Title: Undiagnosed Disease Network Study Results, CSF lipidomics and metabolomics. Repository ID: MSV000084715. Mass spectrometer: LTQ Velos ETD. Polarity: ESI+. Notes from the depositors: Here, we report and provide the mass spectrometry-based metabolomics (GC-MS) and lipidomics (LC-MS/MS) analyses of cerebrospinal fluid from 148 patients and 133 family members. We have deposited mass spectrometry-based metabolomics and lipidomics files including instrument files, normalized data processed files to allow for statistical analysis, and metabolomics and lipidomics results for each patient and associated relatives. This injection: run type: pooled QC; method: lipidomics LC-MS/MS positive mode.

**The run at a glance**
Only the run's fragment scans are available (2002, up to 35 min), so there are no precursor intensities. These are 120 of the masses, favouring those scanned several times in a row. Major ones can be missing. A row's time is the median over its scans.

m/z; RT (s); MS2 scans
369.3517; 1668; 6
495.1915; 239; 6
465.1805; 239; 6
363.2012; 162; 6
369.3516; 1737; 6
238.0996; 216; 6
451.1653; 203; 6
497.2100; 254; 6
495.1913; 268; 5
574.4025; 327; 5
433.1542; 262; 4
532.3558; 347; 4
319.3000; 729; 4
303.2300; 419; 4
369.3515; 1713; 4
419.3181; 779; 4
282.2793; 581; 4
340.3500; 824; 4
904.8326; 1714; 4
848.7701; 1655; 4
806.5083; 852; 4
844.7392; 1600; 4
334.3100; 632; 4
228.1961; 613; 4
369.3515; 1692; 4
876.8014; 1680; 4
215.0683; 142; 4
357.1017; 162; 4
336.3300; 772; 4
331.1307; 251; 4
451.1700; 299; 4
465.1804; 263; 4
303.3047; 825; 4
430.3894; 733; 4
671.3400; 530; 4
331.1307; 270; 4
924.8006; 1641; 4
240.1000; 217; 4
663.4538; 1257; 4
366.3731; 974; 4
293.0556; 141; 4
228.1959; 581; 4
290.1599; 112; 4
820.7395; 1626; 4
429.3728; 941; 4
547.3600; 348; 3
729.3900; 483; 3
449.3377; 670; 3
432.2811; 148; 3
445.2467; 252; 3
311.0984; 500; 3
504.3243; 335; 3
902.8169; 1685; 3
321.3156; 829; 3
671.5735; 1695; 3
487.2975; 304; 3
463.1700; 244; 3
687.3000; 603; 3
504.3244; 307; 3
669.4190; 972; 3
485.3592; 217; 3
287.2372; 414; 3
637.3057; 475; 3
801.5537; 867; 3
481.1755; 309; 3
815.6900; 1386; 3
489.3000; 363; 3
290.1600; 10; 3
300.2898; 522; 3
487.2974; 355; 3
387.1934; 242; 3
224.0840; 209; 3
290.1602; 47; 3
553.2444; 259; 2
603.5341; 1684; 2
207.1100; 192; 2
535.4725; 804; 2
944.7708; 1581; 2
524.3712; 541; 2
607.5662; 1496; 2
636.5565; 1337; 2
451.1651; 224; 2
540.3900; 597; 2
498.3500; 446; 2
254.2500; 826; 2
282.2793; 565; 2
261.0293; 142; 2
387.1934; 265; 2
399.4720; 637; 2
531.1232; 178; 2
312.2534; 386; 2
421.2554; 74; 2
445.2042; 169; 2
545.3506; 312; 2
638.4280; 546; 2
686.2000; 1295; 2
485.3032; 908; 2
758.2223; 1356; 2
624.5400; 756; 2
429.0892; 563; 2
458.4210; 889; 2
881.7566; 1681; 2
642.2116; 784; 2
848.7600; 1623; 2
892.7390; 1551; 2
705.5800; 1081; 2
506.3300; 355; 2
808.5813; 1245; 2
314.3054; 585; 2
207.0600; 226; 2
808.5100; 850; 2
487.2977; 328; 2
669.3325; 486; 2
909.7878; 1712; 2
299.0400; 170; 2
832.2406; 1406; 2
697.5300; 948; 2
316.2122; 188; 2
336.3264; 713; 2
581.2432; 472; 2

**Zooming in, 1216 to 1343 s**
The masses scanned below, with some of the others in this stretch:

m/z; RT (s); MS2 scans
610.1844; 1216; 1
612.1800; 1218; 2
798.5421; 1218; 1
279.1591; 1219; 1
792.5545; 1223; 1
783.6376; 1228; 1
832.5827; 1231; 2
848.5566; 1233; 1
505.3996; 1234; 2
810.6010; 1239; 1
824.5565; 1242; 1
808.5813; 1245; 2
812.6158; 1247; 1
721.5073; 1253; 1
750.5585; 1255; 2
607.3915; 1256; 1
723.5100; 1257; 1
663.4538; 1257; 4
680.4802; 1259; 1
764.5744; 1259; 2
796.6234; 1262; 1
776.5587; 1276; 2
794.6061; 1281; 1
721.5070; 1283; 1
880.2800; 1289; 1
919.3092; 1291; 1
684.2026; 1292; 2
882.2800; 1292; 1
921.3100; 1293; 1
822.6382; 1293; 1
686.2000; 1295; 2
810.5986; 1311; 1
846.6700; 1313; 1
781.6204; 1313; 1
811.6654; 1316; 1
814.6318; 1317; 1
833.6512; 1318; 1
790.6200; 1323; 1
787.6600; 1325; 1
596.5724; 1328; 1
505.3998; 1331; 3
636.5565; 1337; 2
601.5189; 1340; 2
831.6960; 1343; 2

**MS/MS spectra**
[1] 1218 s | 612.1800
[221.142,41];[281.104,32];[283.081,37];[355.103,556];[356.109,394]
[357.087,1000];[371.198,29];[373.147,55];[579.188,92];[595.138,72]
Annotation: Reads as siloxane background ion. A better scan would help confirm this.

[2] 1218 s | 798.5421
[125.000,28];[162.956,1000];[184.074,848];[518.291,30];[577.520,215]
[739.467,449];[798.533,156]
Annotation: C42H82KNO8P+; most likely C42H82NO8P as [M+K]+. No structure assigned. Likely class: Glycerophospholipids.
Peak formulas, by exact mass: m/z 739.467 C39H73KO8P+ (C3H9N lost) | m/z 577.520 C37H69O4+ | m/z 162.956 C2H5KO4P+

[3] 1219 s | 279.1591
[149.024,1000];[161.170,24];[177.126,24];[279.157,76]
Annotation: C16H23O4+; most likely C16H22O4 as [M+H]+. No structure assigned. Likely class: Benzene and substituted derivatives.
Peak formulas, by exact mass: m/z 279.157 C16H23O4+ precursor | m/z 149.024 C8H5O3+
Ranked candidates for C16H22O4 [M+H]+: Dibutyl phthalate, CCCCOC(=O)c1ccccc1C(=O)OCCCC 0.27 | Diisobutyl phthalate, CC(C)COC(=O)c1ccccc1C(=O)OCC(C)C 0.08 | Octyl hydrogen phthalate, CCCCCCCCOC(=O)c1ccccc1C(=O)O 0.07 | none of these 0.58

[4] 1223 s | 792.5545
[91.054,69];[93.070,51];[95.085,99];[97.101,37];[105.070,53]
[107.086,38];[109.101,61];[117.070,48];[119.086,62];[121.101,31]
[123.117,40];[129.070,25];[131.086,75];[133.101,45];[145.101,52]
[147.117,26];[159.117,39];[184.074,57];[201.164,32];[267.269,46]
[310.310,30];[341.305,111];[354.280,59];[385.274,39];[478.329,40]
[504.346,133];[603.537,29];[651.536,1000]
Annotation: Composition C45H79NO8P+; not identified further. Likely class: Glycerophospholipids.
Peak formulas, by exact mass: m/z 651.536 C43H71O4+ | m/z 504.346 C26H51NO6P+ | m/z 354.280 C24H36NO+ | m/z 341.305 C21H41O3+ | m/z 267.269 C18H35O+ | m/z 184.074 C5H15NO4P+ | m/z 145.101 C11H13+ | m/z 133.101 C10H13+ | m/z 131.086 C10H11+ | m/z 119.086 C9H11+ | m/z 117.070 C9H9+ | m/z 109.101 C8H13+ | m/z 105.070 C8H9+ | m/z 95.085 C7H11+ | m/z 93.070 C7H9+ | m/z 91.054 C7H7+

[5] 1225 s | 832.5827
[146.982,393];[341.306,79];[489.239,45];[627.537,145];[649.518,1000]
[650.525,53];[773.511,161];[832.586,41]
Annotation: Tentatively the lipid PC 38:4 (C46H84NO8P, [M+Na]+).
Peak formulas, by exact mass: m/z 832.586 C46H84NNaO8P+ precursor | m/z 773.511 C43H75NaO8P+ (C3H9N lost) | m/z 650.525 C37H74NNaO4P+ | m/z 627.537 C41H71O4+ | m/z 489.239 C25H39NaO6P+ | m/z 341.306 C21H41O3+ | m/z 146.982 C2H5NaO4P+

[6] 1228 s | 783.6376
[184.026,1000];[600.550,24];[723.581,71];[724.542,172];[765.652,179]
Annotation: Ion formula probably C45H88N2O6P+. A better scan would help confirm this.

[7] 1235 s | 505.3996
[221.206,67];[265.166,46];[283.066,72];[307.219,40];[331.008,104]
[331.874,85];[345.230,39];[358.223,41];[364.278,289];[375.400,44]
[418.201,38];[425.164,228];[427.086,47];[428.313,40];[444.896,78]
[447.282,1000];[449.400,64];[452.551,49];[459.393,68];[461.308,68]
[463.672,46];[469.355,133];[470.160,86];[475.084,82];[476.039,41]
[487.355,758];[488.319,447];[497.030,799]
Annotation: Ion formula probably C30H53N2O4+. A better scan would help confirm this. Some main peaks are unassigned, so the spectrum may be mixed.

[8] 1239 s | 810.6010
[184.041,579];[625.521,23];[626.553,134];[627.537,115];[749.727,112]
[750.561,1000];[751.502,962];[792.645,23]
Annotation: Ion formula probably C46H85NO8P+.

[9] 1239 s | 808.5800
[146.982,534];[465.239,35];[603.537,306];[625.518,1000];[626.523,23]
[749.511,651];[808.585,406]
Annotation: Composition C44H84NNaO8P+; not identified further. Likely class: Glycerophospholipids.
Peak formulas, by exact mass: m/z 808.585 C44H84NNaO8P+ precursor | m/z 749.511 C41H75NaO8P+ (C3H9N lost) | m/z 603.537 C39H71O4+ | m/z 146.982 C2H5NaO4P+

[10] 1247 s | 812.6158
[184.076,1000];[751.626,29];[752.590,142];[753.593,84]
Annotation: C46H87NO8P+; most likely C46H86NO8P as [M+H]+. No structure assigned. Likely class: Glycerophospholipids.
Peak formulas, by exact mass: m/z 184.076 C12H10NO+

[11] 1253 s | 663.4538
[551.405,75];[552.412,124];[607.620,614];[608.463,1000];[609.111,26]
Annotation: Ion formula probably C42H64O4P+. A better scan would help confirm this. Some main peaks are unassigned, so the spectrum may be mixed.

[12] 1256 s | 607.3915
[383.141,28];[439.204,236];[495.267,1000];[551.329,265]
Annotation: C38H56O4P+; most likely C38H55O4P as [M+H]+. No structure assigned. Likely class: Organic phosphoric acids and derivatives.
Peak formulas, by exact mass: m/z 551.329 C34H48O4P+ (C4H8 lost) | m/z 495.267 C30H40O4P+ | m/z 439.204 C26H32O4P+
Ranked candidates for C38H55O4P [M+H]+: CC(C)(C)c1ccc(OP(=O)(Oc2ccc(C(C)(C)C)cc2C(C)(C)C)Oc2ccc(C(C)(C)C)cc2C(C)(C)C)cc1 (in silico) 0.16 | (2-tert-butylphenyl) bis(2,4-ditert-butylphenyl) phosphate, CC(C)(C)c1ccc(OP(=O)(Oc2ccccc2C(C)(C)C)Oc2ccc(C(C)(C)C)cc2C(C)(C)C)c(C(C)(C)C)c1 0.04 | none of these 0.80

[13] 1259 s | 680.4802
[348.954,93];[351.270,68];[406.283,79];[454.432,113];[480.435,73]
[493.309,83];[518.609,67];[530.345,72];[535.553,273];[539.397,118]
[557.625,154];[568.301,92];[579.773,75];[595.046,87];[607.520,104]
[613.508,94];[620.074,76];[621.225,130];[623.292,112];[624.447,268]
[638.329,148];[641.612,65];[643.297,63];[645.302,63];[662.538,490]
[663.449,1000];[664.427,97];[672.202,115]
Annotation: Ion formula probably C42H67NO4P+. Another ion of the same compound would help confirm this.

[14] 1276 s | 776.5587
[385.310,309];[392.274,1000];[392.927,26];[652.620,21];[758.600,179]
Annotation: Ion formula probably C45H79NO7P+. A better scan would help confirm this.

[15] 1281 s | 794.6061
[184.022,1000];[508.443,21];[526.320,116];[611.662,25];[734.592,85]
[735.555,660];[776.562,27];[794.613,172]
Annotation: Ion formula probably C46H85NO7P+. A better scan would help confirm this. Some main peaks are unassigned, so the spectrum may be mixed.

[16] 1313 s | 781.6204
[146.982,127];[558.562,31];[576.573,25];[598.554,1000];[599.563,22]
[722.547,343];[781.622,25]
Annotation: C43H87N2NaO6P+; most likely C43H87N2O6P as [M+Na]+. No structure assigned. Likely class: Sphingolipids.
Peak formulas, by exact mass: m/z 781.622 C43H87N2NaO6P+ precursor | m/z 722.547 C40H78NNaO6P+ (C3H9N lost) | m/z 598.554 C38H73NNaO2+ | m/z 146.982 C2H5NaO4P+

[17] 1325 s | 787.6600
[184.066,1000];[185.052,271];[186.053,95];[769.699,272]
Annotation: Ion formula probably C45H90N2O6P+. The selected precursor is its M+2 isotope peak.

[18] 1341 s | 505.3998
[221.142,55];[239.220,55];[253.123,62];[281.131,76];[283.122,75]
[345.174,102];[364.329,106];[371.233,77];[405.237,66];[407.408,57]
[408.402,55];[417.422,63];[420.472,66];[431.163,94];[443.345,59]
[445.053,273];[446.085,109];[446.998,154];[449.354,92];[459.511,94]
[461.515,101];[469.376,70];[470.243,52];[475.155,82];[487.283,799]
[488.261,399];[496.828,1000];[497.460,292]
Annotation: Ion formula probably C30H53N2O4+. A better scan would help confirm this.

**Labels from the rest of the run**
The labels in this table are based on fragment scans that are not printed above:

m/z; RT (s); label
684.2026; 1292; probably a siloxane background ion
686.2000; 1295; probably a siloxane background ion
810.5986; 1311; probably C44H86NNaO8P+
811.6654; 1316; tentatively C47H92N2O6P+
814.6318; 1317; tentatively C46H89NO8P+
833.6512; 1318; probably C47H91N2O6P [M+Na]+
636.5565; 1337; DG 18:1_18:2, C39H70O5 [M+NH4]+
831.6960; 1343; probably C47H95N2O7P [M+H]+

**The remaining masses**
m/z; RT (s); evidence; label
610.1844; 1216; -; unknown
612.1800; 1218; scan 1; probably a siloxane background ion
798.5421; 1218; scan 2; probably C42H82NO8P [M+K]+
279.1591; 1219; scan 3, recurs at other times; probably C16H22O4 [M+H]+ (perhaps background, or a peak's tail)
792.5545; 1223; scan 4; C45H79NO8P+
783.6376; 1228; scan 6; tentatively C45H88N2O6P+
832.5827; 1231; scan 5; tentatively PC 38:4, C46H84NO8P [M+Na]+
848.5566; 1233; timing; probably [M+K]+ of the molecule that gives 832.5827 (tentatively PC 38:4)
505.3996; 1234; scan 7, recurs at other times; tentatively C30H53N2O4+ (the spectrum may be mixed) (perhaps background, or a peak's tail)
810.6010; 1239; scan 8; tentatively C46H85NO8P+
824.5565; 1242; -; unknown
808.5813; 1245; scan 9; C44H84NNaO8P+
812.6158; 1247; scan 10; probably C46H86NO8P [M+H]+
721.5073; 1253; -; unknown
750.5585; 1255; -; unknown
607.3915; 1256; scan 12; probably C38H55O4P [M+H]+
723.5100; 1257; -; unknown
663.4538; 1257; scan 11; tentatively C42H64O4P+ (the spectrum may be mixed)
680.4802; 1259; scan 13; tentatively C42H67NO4P+
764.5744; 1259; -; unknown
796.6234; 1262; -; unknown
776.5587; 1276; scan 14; tentatively C45H79NO7P+
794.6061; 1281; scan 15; tentatively C46H85NO7P+ (the spectrum may be mixed)
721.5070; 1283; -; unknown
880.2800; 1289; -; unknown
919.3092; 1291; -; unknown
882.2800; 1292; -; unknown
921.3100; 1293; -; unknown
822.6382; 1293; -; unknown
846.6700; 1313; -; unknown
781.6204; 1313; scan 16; probably C43H87N2O6P [M+Na]+
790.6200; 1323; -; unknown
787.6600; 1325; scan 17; perhaps an isotope peak of C45H90N2O6P+
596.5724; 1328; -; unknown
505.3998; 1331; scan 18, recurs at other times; tentatively C30H53N2O4+ (perhaps background, or a peak's tail)
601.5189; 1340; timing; probably [M+H-H2O]+ of the molecule that gives 636.5565 (DG 18:1_18:2)

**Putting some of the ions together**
- At 1231 s, 2 masses probably come from one molecule, tentatively PC 38:4 (C46H84NO8P): 832.5827 [M+Na]+ and 848.5566 [M+K]+.
- At 1337 s, 2 masses probably come from one molecule, DG 18:1_18:2 (C39H70O5): 636.5565 [M+NH4]+ and 601.5189 [M+H-H2O]+.